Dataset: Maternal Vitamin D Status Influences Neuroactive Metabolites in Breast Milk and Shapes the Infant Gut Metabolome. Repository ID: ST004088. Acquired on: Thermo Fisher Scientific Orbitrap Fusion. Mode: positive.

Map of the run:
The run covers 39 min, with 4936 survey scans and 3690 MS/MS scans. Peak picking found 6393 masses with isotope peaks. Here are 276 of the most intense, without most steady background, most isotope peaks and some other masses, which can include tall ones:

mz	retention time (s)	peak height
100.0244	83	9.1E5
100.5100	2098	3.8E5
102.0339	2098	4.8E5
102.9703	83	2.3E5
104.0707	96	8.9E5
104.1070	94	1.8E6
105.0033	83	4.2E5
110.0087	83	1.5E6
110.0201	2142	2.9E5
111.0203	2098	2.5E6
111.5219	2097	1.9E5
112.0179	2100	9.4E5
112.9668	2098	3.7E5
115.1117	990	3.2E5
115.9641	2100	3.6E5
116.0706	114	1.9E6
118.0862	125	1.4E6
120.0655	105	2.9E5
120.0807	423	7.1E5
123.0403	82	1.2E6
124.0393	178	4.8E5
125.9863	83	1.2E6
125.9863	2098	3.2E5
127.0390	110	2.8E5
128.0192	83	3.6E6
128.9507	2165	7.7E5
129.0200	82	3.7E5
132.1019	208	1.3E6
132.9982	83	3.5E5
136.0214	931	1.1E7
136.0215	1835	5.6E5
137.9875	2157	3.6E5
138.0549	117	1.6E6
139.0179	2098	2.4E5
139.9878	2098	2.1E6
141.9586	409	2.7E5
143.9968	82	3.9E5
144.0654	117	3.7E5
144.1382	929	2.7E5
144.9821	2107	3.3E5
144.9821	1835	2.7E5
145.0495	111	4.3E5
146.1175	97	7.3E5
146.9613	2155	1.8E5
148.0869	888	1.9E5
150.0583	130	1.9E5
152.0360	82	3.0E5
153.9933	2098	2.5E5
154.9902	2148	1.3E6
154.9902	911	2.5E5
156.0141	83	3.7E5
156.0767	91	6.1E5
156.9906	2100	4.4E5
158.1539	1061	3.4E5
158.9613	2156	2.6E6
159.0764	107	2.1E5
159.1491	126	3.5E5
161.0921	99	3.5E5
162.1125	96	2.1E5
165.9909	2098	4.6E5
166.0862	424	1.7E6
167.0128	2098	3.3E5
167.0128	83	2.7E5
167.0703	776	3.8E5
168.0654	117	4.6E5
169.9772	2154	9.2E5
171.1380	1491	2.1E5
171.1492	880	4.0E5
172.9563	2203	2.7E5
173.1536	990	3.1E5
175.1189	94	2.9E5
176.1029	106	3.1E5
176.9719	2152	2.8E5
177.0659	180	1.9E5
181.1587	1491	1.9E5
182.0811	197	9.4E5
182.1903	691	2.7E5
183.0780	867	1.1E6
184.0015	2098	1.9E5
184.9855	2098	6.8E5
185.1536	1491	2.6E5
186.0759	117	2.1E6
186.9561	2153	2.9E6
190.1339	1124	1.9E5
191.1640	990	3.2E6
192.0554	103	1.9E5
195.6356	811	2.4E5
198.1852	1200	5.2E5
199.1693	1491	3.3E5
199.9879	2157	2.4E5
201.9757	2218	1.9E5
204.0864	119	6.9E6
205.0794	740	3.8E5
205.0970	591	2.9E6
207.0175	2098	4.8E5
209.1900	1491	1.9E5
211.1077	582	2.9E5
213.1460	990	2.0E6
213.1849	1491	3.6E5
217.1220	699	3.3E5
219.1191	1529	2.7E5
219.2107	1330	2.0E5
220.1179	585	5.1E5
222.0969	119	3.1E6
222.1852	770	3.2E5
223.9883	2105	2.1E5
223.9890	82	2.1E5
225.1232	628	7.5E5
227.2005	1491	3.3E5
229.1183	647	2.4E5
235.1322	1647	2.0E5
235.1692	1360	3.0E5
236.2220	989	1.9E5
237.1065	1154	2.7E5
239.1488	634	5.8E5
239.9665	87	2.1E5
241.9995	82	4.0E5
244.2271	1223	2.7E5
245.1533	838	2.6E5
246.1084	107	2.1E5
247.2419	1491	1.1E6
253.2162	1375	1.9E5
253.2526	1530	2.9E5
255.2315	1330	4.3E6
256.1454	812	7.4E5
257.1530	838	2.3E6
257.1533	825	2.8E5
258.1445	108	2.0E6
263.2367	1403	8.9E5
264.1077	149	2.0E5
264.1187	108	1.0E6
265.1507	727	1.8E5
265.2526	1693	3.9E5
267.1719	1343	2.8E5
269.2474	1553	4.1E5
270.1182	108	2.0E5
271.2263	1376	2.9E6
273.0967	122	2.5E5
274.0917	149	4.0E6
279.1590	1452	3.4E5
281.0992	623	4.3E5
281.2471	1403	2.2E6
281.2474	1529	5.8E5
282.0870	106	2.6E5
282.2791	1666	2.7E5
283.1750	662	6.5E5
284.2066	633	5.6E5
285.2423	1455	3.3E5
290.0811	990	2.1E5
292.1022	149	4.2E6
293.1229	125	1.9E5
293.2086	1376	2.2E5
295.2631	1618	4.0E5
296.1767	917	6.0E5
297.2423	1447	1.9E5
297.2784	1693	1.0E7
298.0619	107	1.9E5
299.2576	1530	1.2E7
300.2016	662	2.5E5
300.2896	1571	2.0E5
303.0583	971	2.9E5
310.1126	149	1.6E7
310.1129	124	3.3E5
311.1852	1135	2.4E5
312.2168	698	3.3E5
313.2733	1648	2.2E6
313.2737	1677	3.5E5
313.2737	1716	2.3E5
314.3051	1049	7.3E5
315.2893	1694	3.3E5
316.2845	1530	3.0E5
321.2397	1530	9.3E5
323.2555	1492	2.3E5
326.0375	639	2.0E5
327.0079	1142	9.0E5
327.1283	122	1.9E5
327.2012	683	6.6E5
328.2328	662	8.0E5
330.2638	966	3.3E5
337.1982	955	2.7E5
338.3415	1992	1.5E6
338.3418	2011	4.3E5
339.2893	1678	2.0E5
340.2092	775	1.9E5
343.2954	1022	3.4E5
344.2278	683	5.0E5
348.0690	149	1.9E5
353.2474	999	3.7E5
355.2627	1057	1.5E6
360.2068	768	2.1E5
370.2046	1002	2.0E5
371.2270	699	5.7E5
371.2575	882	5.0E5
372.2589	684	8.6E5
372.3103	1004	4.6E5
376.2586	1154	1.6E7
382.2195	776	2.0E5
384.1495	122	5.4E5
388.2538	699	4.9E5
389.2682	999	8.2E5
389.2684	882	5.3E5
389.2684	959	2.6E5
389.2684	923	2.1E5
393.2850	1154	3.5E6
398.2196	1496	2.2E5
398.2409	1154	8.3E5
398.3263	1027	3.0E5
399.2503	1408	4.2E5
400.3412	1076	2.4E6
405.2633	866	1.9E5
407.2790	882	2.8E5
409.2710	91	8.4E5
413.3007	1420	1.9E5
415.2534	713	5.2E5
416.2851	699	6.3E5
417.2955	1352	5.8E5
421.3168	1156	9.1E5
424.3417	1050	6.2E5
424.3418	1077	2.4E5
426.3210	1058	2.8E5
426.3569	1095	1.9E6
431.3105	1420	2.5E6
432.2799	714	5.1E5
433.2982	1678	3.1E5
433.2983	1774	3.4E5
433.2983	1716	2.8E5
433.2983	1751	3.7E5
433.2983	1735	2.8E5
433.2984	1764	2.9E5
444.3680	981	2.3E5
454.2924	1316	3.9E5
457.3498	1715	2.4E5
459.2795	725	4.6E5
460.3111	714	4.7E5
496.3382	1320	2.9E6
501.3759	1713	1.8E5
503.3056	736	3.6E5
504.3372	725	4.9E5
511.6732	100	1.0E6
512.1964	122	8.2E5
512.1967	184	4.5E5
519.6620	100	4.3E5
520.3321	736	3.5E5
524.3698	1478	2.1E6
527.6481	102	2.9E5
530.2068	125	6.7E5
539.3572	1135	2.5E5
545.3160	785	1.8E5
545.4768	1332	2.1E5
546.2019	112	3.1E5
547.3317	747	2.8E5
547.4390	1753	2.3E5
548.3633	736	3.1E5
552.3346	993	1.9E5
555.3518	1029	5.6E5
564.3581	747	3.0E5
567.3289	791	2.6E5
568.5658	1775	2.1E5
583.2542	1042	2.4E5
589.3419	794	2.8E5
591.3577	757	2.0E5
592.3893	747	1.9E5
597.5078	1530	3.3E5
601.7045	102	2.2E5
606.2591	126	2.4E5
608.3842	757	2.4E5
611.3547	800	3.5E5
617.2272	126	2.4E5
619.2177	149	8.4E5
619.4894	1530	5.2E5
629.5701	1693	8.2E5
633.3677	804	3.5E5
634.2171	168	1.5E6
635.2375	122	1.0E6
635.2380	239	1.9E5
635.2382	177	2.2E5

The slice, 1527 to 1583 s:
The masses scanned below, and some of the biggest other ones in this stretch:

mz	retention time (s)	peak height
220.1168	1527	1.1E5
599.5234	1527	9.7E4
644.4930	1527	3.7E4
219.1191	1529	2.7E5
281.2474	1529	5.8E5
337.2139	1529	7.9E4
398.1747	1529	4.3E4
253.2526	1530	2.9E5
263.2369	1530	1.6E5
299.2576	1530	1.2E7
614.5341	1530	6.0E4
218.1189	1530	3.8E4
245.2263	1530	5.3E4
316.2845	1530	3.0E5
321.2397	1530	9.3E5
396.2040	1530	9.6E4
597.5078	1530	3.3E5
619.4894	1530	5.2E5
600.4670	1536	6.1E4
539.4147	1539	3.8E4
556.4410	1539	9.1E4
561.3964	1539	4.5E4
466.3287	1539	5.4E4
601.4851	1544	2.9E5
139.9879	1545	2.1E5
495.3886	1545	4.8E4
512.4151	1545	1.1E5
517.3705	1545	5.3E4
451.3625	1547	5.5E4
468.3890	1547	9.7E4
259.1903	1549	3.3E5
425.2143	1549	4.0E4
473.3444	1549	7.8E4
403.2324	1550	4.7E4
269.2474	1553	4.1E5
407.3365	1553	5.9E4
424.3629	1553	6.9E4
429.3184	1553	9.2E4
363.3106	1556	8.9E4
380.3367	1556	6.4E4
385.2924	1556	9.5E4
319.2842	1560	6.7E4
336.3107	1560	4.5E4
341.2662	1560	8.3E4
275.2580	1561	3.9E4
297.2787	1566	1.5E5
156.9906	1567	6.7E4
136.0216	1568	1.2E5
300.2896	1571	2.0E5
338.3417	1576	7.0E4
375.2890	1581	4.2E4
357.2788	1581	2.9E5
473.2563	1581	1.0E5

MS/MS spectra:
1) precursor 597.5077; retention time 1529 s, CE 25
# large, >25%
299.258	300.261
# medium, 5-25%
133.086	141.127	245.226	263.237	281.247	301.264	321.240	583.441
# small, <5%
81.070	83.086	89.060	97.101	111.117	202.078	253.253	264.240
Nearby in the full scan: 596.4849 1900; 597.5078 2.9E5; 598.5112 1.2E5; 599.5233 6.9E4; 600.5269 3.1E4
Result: The ion is C36H69O6+. Confidence 1.00.
Assigned peaks: m/z 97.101 C7H13+; m/z 111.117 C8H15+; m/z 141.127 C9H17O+; m/z 245.226 C18H29+; m/z 253.253 C17H33O+; m/z 263.237 C18H31O+; m/z 281.247 C18H33O2+; m/z 299.258 C18H35O3+

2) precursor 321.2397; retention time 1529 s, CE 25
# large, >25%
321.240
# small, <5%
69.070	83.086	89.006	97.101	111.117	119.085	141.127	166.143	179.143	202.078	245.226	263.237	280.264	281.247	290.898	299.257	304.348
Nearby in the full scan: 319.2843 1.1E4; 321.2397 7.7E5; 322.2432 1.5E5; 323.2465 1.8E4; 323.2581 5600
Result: The ion is C18H34NaO3+. This ion alone may not settle the call. Confidence 0.96.
Assigned peaks: m/z 69.070 C5H9+; m/z 83.086 C6H11+; m/z 97.101 C7H13+; m/z 111.117 C8H15+; m/z 119.085 C9H11+; m/z 141.127 C9H17O+; m/z 179.143 C12H19O+; m/z 245.226 C18H29+; m/z 263.237 C18H31O+; m/z 281.247 C18H33O2+ loss of HNaO; m/z 321.240 C18H34NaO3+ (precursor)

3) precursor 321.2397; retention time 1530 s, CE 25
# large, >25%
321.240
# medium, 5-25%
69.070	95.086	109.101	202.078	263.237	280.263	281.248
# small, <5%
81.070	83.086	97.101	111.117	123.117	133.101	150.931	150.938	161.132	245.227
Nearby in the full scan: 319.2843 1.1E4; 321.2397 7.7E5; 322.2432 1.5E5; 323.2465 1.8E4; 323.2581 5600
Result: Likely formula C18H34O3 ([M+Na]+, ion C18H34NaO3+). Confidence 0.78. Class: Fatty Acyls. This ion alone may not settle the call.
Assigned peaks: m/z 69.070 C5H9+; m/z 81.070 C6H9+; m/z 83.086 C6H11+; m/z 95.086 C7H11+; m/z 97.101 C7H13+; m/z 109.101 C8H13+; m/z 111.117 C8H15+; m/z 123.117 C9H15+; m/z 133.101 C10H13+; m/z 161.132 C12H17+; m/z 245.227 C18H29+; m/z 263.237 C18H31O+; m/z 281.248 C18H33O2+ loss of HNaO; m/z 321.240 C18H34NaO3+ (precursor)

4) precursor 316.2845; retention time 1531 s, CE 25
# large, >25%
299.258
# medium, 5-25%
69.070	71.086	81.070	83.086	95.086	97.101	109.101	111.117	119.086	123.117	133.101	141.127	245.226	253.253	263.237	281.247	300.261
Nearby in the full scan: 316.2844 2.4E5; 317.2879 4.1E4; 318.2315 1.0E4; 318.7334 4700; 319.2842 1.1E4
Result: Comes out with scan 3, and the two masses fit one molecule, C18H34O3, as [M+Na]+ there and [M+NH4]+ here. That would make the ion C18H38NO3+.
Assigned peaks: m/z 69.070 C5H9+; m/z 71.086 C5H11+; m/z 81.070 C6H9+; m/z 83.086 C6H11+; m/z 95.086 C7H11+; m/z 97.101 C7H13+; m/z 109.101 C8H13+; m/z 111.117 C8H15+; m/z 119.086 C9H11+; m/z 123.117 C9H15+; m/z 133.101 C10H13+; m/z 141.127 C9H17O+; m/z 245.226 C18H29+; m/z 253.253 C17H33O+ loss of CH5NO2; m/z 263.237 C18H31O+ loss of 2 H2O + NH3; m/z 281.247 C18H33O2+ loss of H2O + NH3; m/z 299.258 C18H35O3+ loss of NH3

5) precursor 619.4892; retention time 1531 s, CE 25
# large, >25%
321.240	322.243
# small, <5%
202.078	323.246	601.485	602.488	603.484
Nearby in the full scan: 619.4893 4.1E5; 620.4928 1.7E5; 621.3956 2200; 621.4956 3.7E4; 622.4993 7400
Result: Elutes with scan 3, and the two masses fit one molecule, C18H34O3, as [M+Na]+ there and [2M+Na]+ here. So this ion is probably C36H68NaO6+.
Assigned peaks: m/z 321.240 C18H34NaO3+

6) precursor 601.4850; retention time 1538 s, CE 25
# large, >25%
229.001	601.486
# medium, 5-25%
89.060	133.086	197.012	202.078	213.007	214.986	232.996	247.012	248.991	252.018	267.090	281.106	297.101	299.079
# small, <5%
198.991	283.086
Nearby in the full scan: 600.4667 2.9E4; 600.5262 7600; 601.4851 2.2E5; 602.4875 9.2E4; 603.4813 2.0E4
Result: By mass alone: 133.086 C6H13O3+, 89.060 C4H9O2+. Formula: undetermined. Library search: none.

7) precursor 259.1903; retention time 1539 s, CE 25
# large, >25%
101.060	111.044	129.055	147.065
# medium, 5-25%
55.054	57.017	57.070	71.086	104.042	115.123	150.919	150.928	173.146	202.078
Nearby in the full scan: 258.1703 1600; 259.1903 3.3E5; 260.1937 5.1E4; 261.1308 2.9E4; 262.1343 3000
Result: [M+H]+ of C14H26O4; probably Mono(2-ethylhexyl) adipate, CCCCC(CC)COC(=O)CCCCC(=O)O or a near isomer. Confidence 0.82. Class: Fatty Acyls.
Assigned peaks: m/z 55.054 C4H7+; m/z 57.070 C4H9+; m/z 71.086 C5H11+; m/z 101.060 C5H9O2+; m/z 111.044 C6H7O2+; m/z 129.055 C6H9O3+; m/z 147.065 C6H11O4+
Possible structures for C14H26O4 [M+H]+ (probability): Mono(2-ethylhexyl) adipate, CCCCC(CC)COC(=O)CCCCC(=O)O (20%); Diisobutyl adipate, CC(C)COC(=O)CCCCC(=O)OCC(C)C (4%); none of these (76%)

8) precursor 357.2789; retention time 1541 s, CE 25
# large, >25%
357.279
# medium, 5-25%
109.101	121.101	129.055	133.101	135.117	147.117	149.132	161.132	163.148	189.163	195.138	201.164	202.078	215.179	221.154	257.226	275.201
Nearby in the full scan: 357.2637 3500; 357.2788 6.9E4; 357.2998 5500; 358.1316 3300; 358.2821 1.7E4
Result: Best ion formula, uncertain: C24H37O2+. Confidence 0.80.
Assigned peaks: m/z 109.101 C8H13+; m/z 121.101 C9H13+; m/z 133.101 C10H13+; m/z 135.117 C10H15+; m/z 147.117 C11H15+; m/z 149.132 C11H17+; m/z 161.132 C12H17+; m/z 163.148 C12H19+; m/z 189.163 C14H21+; m/z 195.138 C12H19O2+; m/z 201.164 C15H21+; m/z 215.179 C16H23+; m/z 221.154 C14H21O2+; m/z 257.226 C19H29+; m/z 275.201 C18H27O2+ loss of C6H10; m/z 357.279 C24H37O2+ (precursor)

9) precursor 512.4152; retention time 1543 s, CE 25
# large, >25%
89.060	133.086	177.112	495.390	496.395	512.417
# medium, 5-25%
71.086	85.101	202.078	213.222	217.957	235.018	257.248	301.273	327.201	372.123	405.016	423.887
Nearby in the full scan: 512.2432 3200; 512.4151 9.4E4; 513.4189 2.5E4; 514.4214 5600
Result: [M+NH4]+ of C26H54O8; a weak lead is Dodecylheptaglycol, CCCCCCCCCCCCOCCOCCOCCOCCOCCOCCOCCO or something close to it. Confidence 0.52. Class: Organooxygen compounds.
Assigned peaks: m/z 71.086 C5H11+; m/z 85.101 C6H13+; m/z 89.060 C4H9O2+; m/z 133.086 C6H13O3+; m/z 177.112 C8H17O4+; m/z 213.222 C14H29O+; m/z 257.248 C16H33O2+; m/z 327.201 C14H31O8+; m/z 495.390 C26H55O8+ loss of NH3; m/z 512.417 C26H58NO8+ (precursor)
Possible structures for C26H54O8 [M+NH4]+ (probability): Dodecylheptaglycol, CCCCCCCCCCCCOCCOCCOCCOCCOCCOCCOCCO (39%); none of these (61%)

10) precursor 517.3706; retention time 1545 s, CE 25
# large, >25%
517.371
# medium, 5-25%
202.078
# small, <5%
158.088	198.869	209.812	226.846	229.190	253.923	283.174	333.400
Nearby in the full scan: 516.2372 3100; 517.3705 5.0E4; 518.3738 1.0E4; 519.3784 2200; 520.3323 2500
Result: Comes out with scan 9, and the two masses fit one molecule, C26H54O8, as [M+NH4]+ there and [M+Na]+ here. The ion is then C26H54NaO8+.

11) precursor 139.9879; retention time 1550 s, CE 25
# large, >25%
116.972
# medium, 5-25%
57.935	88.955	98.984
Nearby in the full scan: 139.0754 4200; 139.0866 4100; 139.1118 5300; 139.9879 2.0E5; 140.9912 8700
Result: Reads as inorganic or metal-containing ion. Confidence 0.80.

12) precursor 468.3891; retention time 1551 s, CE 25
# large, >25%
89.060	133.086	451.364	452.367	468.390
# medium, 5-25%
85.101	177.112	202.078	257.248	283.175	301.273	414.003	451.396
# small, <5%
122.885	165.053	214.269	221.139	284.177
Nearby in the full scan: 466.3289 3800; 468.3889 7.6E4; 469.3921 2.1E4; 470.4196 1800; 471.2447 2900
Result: [M+NH4]+ of C24H50O7; a weak lead is Hexaethylene glycol monododecyl ether, CCCCCCCCCCCCOCCOCCOCCOCCOCCOCCO or something close to it. Confidence 0.69.
Assigned peaks: m/z 85.101 C6H13+; m/z 257.248 C16H33O2+; m/z 283.175 C12H27O7+; m/z 451.364 C24H51O7+ loss of NH3; m/z 468.390 C24H54NO7+ (precursor)

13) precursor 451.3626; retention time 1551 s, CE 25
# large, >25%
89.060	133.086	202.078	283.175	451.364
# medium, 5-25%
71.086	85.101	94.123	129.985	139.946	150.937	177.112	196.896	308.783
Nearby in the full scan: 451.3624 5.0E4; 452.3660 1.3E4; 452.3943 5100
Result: Elutes with scan 12, and the two masses fit one molecule, C24H50O7, as [M+NH4]+ there and [M+H]+ here. That would make the ion C24H51O7+.
Assigned peaks: m/z 71.086 C5H11+; m/z 85.101 C6H13+; m/z 283.175 C12H27O7+; m/z 451.364 C24H51O7+ (precursor)
Possible structures for C24H50O7 [M+H]+ (probability): Hexaethylene glycol monododecyl ether, CCCCCCCCCCCCOCCOCCOCCOCCOCCOCCO (28%); CCCCCCCCCCC(C)OCCOCCOCCOCCOCCOCCO (in silico) (6%); none of these (66%)

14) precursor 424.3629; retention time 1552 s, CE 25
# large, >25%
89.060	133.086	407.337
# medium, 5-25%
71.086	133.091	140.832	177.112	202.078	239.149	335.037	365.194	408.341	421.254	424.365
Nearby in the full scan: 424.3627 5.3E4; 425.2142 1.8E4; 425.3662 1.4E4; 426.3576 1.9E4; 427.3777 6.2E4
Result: [M+NH4]+ of C22H46O6; probably Laureth-5, CCCCCCCCCCCCOCCOCCOCCOCCOCCO or a near isomer. Confidence 0.77.
Assigned peaks: m/z 71.086 C5H11+; m/z 239.149 C10H23O6+; m/z 407.337 C22H47O6+ loss of NH3; m/z 424.365 C22H50NO6+ (precursor)

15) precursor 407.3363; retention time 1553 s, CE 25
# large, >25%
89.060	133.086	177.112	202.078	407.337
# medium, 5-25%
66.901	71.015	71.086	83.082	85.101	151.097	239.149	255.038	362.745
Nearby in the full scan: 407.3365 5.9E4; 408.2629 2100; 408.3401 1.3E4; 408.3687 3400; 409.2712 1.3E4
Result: Appears at about the same time as scan 14, and together they fit one molecule, C22H46O6, as [M+NH4]+ there and [M+H]+ here. So this ion is probably C22H47O6+.
Assigned peaks: m/z 71.086 C5H11+; m/z 85.101 C6H13+; m/z 151.097 C6H15O4+; m/z 239.149 C10H23O6+; m/z 407.337 C22H47O6+ (precursor)

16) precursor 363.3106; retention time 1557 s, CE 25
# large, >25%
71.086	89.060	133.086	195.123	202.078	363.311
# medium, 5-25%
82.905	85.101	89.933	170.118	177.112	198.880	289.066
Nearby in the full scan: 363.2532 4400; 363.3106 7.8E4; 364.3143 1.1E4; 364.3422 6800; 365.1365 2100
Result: [M+H]+ of C20H42O5; a weak lead is 3,6,9,12-Tetraoxatetracosan-1-ol, CCCCCCCCCCCCOCCOCCOCCOCCO or something close to it. Confidence 0.61. Class: Organooxygen compounds.
Assigned peaks: m/z 71.086 C5H11+; m/z 85.101 C6H13+; m/z 195.123 C8H19O5+; m/z 363.311 C20H43O5+ (precursor)

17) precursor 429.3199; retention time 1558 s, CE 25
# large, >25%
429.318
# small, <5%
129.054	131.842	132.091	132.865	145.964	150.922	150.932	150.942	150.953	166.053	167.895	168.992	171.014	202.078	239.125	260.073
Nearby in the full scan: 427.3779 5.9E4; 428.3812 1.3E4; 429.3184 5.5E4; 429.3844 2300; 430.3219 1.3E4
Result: Comes out with scan 14, and together they fit one molecule, C22H46O6, as [M+NH4]+ there and [M+Na]+ here. The ion is then C22H46NaO6+.

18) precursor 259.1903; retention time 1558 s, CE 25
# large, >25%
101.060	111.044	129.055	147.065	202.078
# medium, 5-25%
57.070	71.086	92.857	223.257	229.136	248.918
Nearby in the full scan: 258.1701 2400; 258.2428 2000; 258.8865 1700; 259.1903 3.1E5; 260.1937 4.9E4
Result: [M+H]+ of C14H26O4; probably Mono(2-ethylhexyl) adipate, CCCCC(CC)COC(=O)CCCCC(=O)O or a near isomer. Confidence 0.81. Class: Fatty Acyls.
Assigned peaks: m/z 57.070 C4H9+; m/z 71.086 C5H11+; m/z 101.060 C5H9O2+; m/z 111.044 C6H7O2+; m/z 129.055 C6H9O3+; m/z 147.065 C6H11O4+
Possible structures for C14H26O4 [M+H]+ (probability): Mono(2-ethylhexyl) adipate, CCCCC(CC)COC(=O)CCCCC(=O)O (20%); Diisobutyl adipate, CC(C)COC(=O)CCCCC(=O)OCC(C)C (4%); none of these (76%)

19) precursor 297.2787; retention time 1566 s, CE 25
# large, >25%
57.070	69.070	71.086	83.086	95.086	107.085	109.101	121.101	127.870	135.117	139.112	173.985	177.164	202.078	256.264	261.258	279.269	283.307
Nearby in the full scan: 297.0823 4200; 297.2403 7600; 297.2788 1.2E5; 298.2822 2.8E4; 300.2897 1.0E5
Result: Likely formula C19H36O2 ([M+H]+, ion C19H37O2+). Confidence 0.76.
Assigned peaks: m/z 57.070 C4H9+; m/z 69.070 C5H9+; m/z 71.086 C5H11+; m/z 83.086 C6H11+; m/z 95.086 C7H11+; m/z 107.085 C8H11+; m/z 109.101 C8H13+; m/z 121.101 C9H13+; m/z 135.117 C10H15+; m/z 139.112 C9H15O+; m/z 261.258 C19H33+ loss of 2 H2O; m/z 279.269 C19H35O+ loss of H2O

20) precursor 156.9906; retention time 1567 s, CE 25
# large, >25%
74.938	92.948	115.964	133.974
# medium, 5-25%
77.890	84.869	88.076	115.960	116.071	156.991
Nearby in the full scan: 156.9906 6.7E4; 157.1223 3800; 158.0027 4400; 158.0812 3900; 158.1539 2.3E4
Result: Reads as inorganic or metal-containing ion. Confidence 0.80.

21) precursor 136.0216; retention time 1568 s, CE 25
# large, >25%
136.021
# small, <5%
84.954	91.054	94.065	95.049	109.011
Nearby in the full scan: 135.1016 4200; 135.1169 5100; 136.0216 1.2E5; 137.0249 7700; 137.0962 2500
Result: The ion is C7H6NS+.

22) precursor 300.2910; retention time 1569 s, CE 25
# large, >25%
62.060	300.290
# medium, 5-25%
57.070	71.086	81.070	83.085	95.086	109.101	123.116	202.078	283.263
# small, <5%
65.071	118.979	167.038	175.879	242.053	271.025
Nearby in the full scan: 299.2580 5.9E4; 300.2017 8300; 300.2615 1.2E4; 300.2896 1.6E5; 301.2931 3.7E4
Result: [M+H]+, C18H37NO2, CCCCCCCCCCCCCCCC(=O)NCCO, Palmitoylethanolamide [level 2] Chain isomers are possible.
Assigned peaks: m/z 57.070 C4H9+; m/z 62.060 C2H8NO+; m/z 71.086 C5H11+; m/z 81.070 C6H9+; m/z 83.085 C6H11+; m/z 95.086 C7H11+; m/z 109.101 C8H13+; m/z 123.116 C9H15+; m/z 283.263 C18H35O2+ loss of NH3; m/z 300.290 C18H38NO2+ (precursor)

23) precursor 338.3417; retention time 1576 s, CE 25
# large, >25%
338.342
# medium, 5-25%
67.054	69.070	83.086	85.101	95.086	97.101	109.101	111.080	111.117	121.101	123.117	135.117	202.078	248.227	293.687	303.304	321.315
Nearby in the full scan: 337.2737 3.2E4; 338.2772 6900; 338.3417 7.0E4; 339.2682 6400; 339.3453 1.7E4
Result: The ion is C22H44NO+. Confidence 1.00.
Assigned peaks: m/z 67.054 C5H7+; m/z 69.070 C5H9+; m/z 83.086 C6H11+; m/z 85.101 C6H13+; m/z 95.086 C7H11+; m/z 97.101 C7H13+; m/z 109.101 C8H13+; m/z 111.080 C7H11O+; m/z 111.117 C8H15+; m/z 121.101 C9H13+; m/z 123.117 C9H15+; m/z 135.117 C10H15+; m/z 303.304 C22H39+ loss of H2O + NH3; m/z 321.315 C22H41O+ loss of NH3; m/z 338.342 C22H44NO+ (precursor)

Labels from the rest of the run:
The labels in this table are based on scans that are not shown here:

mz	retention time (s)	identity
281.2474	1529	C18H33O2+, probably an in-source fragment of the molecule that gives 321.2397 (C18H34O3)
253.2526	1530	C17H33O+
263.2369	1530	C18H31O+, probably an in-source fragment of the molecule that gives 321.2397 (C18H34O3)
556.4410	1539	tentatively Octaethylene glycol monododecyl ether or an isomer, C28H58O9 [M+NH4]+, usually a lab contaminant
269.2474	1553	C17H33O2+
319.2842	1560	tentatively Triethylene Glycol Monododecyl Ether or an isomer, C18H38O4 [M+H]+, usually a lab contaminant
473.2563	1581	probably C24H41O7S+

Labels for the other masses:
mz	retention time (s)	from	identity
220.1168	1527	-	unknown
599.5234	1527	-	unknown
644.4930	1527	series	likely a PEG-type polymer or detergent, one of a series 44.026 Da apart in neutral mass
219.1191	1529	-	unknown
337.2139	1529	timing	probably [M+K]+ of the molecule that gives 321.2397 (C18H34O3)
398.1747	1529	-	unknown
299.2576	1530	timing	probably [M+H]+ of the molecule that gives 321.2397 (C18H34O3)
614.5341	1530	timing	probably [2M+NH4]+ of the molecule that gives 321.2397 (C18H34O3)
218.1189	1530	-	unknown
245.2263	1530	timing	probably an in-source fragment of the molecule that gives 321.2397 (C18H34O3)
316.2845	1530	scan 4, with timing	probably [M+NH4]+ of the molecule that gives 321.2397 (C18H34O3)
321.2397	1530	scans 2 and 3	probably C18H34O3 [M+Na]+
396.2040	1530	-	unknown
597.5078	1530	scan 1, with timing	probably [2M+H]+ of the molecule that gives 321.2397 (C18H34O3)
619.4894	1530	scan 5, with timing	probably [2M+Na]+ of the molecule that gives 321.2397 (C18H34O3)
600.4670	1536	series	likely a PEG-type polymer or detergent, one of a series 44.026 Da apart in neutral mass
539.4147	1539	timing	probably [M+H]+ of the molecule that gives 556.4410 (tentatively Octaethylene glycol monododecyl ether or an isomer), usually a lab contaminant
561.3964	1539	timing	probably [M+Na]+ of the molecule that gives 556.4410 (tentatively Octaethylene glycol monododecyl ether or an isomer), usually a lab contaminant
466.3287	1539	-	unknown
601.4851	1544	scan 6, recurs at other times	unknown (perhaps background, or a peak's tail)
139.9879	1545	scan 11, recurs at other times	probably an inorganic or metal-containing ion (perhaps background, or a peak's tail)
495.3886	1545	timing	probably [M+H]+ of the molecule that gives 512.4151 (tentatively Dodecylheptaglycol or an isomer), usually a lab contaminant
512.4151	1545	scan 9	tentatively Dodecylheptaglycol or an isomer, C26H54O8 [M+NH4]+, usually a lab contaminant
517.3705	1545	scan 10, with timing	probably [M+Na]+ of the molecule that gives 512.4151 (tentatively Dodecylheptaglycol or an isomer), usually a lab contaminant
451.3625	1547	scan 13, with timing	probably [M+H]+ of the molecule that gives 468.3890 (tentatively Hexaethylene glycol monododecyl ether or an isomer), usually a lab contaminant
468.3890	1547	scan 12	tentatively Hexaethylene glycol monododecyl ether or an isomer, C24H50O7 [M+NH4]+, usually a lab contaminant
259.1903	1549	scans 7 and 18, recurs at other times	likely Mono(2-ethylhexyl) adipate or an isomer, C14H26O4 [M+H]+, usually a lab contaminant (perhaps background, or a peak's tail)
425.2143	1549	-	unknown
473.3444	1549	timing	probably [M+Na]+ of the molecule that gives 468.3890 (tentatively Hexaethylene glycol monododecyl ether or an isomer), usually a lab contaminant
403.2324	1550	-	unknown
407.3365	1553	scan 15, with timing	probably [M+H]+ of the molecule that gives 424.3629 (likely Laureth-5 or an isomer), usually a lab contaminant
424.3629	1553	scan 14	likely Laureth-5 or an isomer, C22H46O6 [M+NH4]+, usually a lab contaminant
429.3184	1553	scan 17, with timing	probably [M+Na]+ of the molecule that gives 424.3629 (likely Laureth-5 or an isomer), usually a lab contaminant
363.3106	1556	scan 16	tentatively 3,6,9,12-Tetraoxatetracosan-1-ol or an isomer, C20H42O5 [M+H]+, usually a lab contaminant
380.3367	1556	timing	probably [M+NH4]+ of the molecule that gives 363.3106 (tentatively 3,6,9,12-Tetraoxatetracosan-1-ol or an isomer), usually a lab contaminant
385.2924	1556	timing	probably [M+Na]+ of the molecule that gives 363.3106 (tentatively 3,6,9,12-Tetraoxatetracosan-1-ol or an isomer), usually a lab contaminant
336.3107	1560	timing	probably [M+NH4]+ of the molecule that gives 319.2842 (tentatively Triethylene Glycol Monododecyl Ether or an isomer), usually a lab contaminant
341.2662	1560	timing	probably [M+Na]+ of the molecule that gives 319.2842 (tentatively Triethylene Glycol Monododecyl Ether or an isomer), usually a lab contaminant
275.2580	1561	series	likely a PEG-type polymer or detergent, one of a series 44.026 Da apart in neutral mass
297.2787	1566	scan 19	probably C19H36O2 [M+H]+
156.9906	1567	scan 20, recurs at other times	probably an inorganic or metal-containing ion (perhaps background, or a peak's tail)
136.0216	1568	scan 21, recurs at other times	probably C7H6NS+ (perhaps background, or a peak's tail)
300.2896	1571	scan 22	putatively Palmitoylethanolamide or an isomer, C18H37NO2 [M+H]+
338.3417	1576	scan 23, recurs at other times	C22H44NO+ (perhaps background, or a peak's tail)
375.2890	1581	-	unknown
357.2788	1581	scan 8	tentatively C24H37O2+

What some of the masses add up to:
- At 1530 s, 10 masses probably come from one molecule, C18H34O3: 321.2397 [M+Na]+, 299.2576 [M+H]+, 316.2845 [M+NH4]+, 337.2139 [M+K]+, 597.5078 [2M+H]+, 619.4894 [2M+Na]+, 614.5341 [2M+NH4]+, 245.2263 fragment, 263.2369 fragment and 281.2474 fragment.
- At 1539 s, 3 masses probably come from one molecule, tentatively Octaethylene glycol monododecyl ether or an isomer (C28H58O9), usually a lab contaminant: 556.4410 [M+NH4]+, 539.4147 [M+H]+ and 561.3964 [M+Na]+.
- At 1545 s, 3 masses probably come from one molecule, tentatively Dodecylheptaglycol or an isomer (C26H54O8), usually a lab contaminant: 512.4151 [M+NH4]+, 495.3886 [M+H]+ and 517.3705 [M+Na]+.
- At 1547 s, 3 masses probably come from one molecule, tentatively Hexaethylene glycol monododecyl ether or an isomer (C24H50O7), usually a lab contaminant: 468.3890 [M+NH4]+, 451.3625 [M+H]+ and 473.3444 [M+Na]+.
- At 1553 s, 3 masses probably come from one molecule, likely Laureth-5 or an isomer (C22H46O6), usually a lab contaminant: 424.3629 [M+NH4]+, 407.3365 [M+H]+ and 429.3184 [M+Na]+.
- At 1556 s, 3 masses probably come from one molecule, tentatively 3,6,9,12-Tetraoxatetracosan-1-ol or an isomer (C20H42O5), usually a lab contaminant: 363.3106 [M+H]+, 385.2924 [M+Na]+ and 380.3367 [M+NH4]+.
- At 1560 s, 3 masses probably come from one molecule, tentatively Triethylene Glycol Monododecyl Ether or an isomer (C18H38O4), usually a lab contaminant: 319.2842 [M+H]+, 341.2662 [M+Na]+ and 336.3107 [M+NH4]+.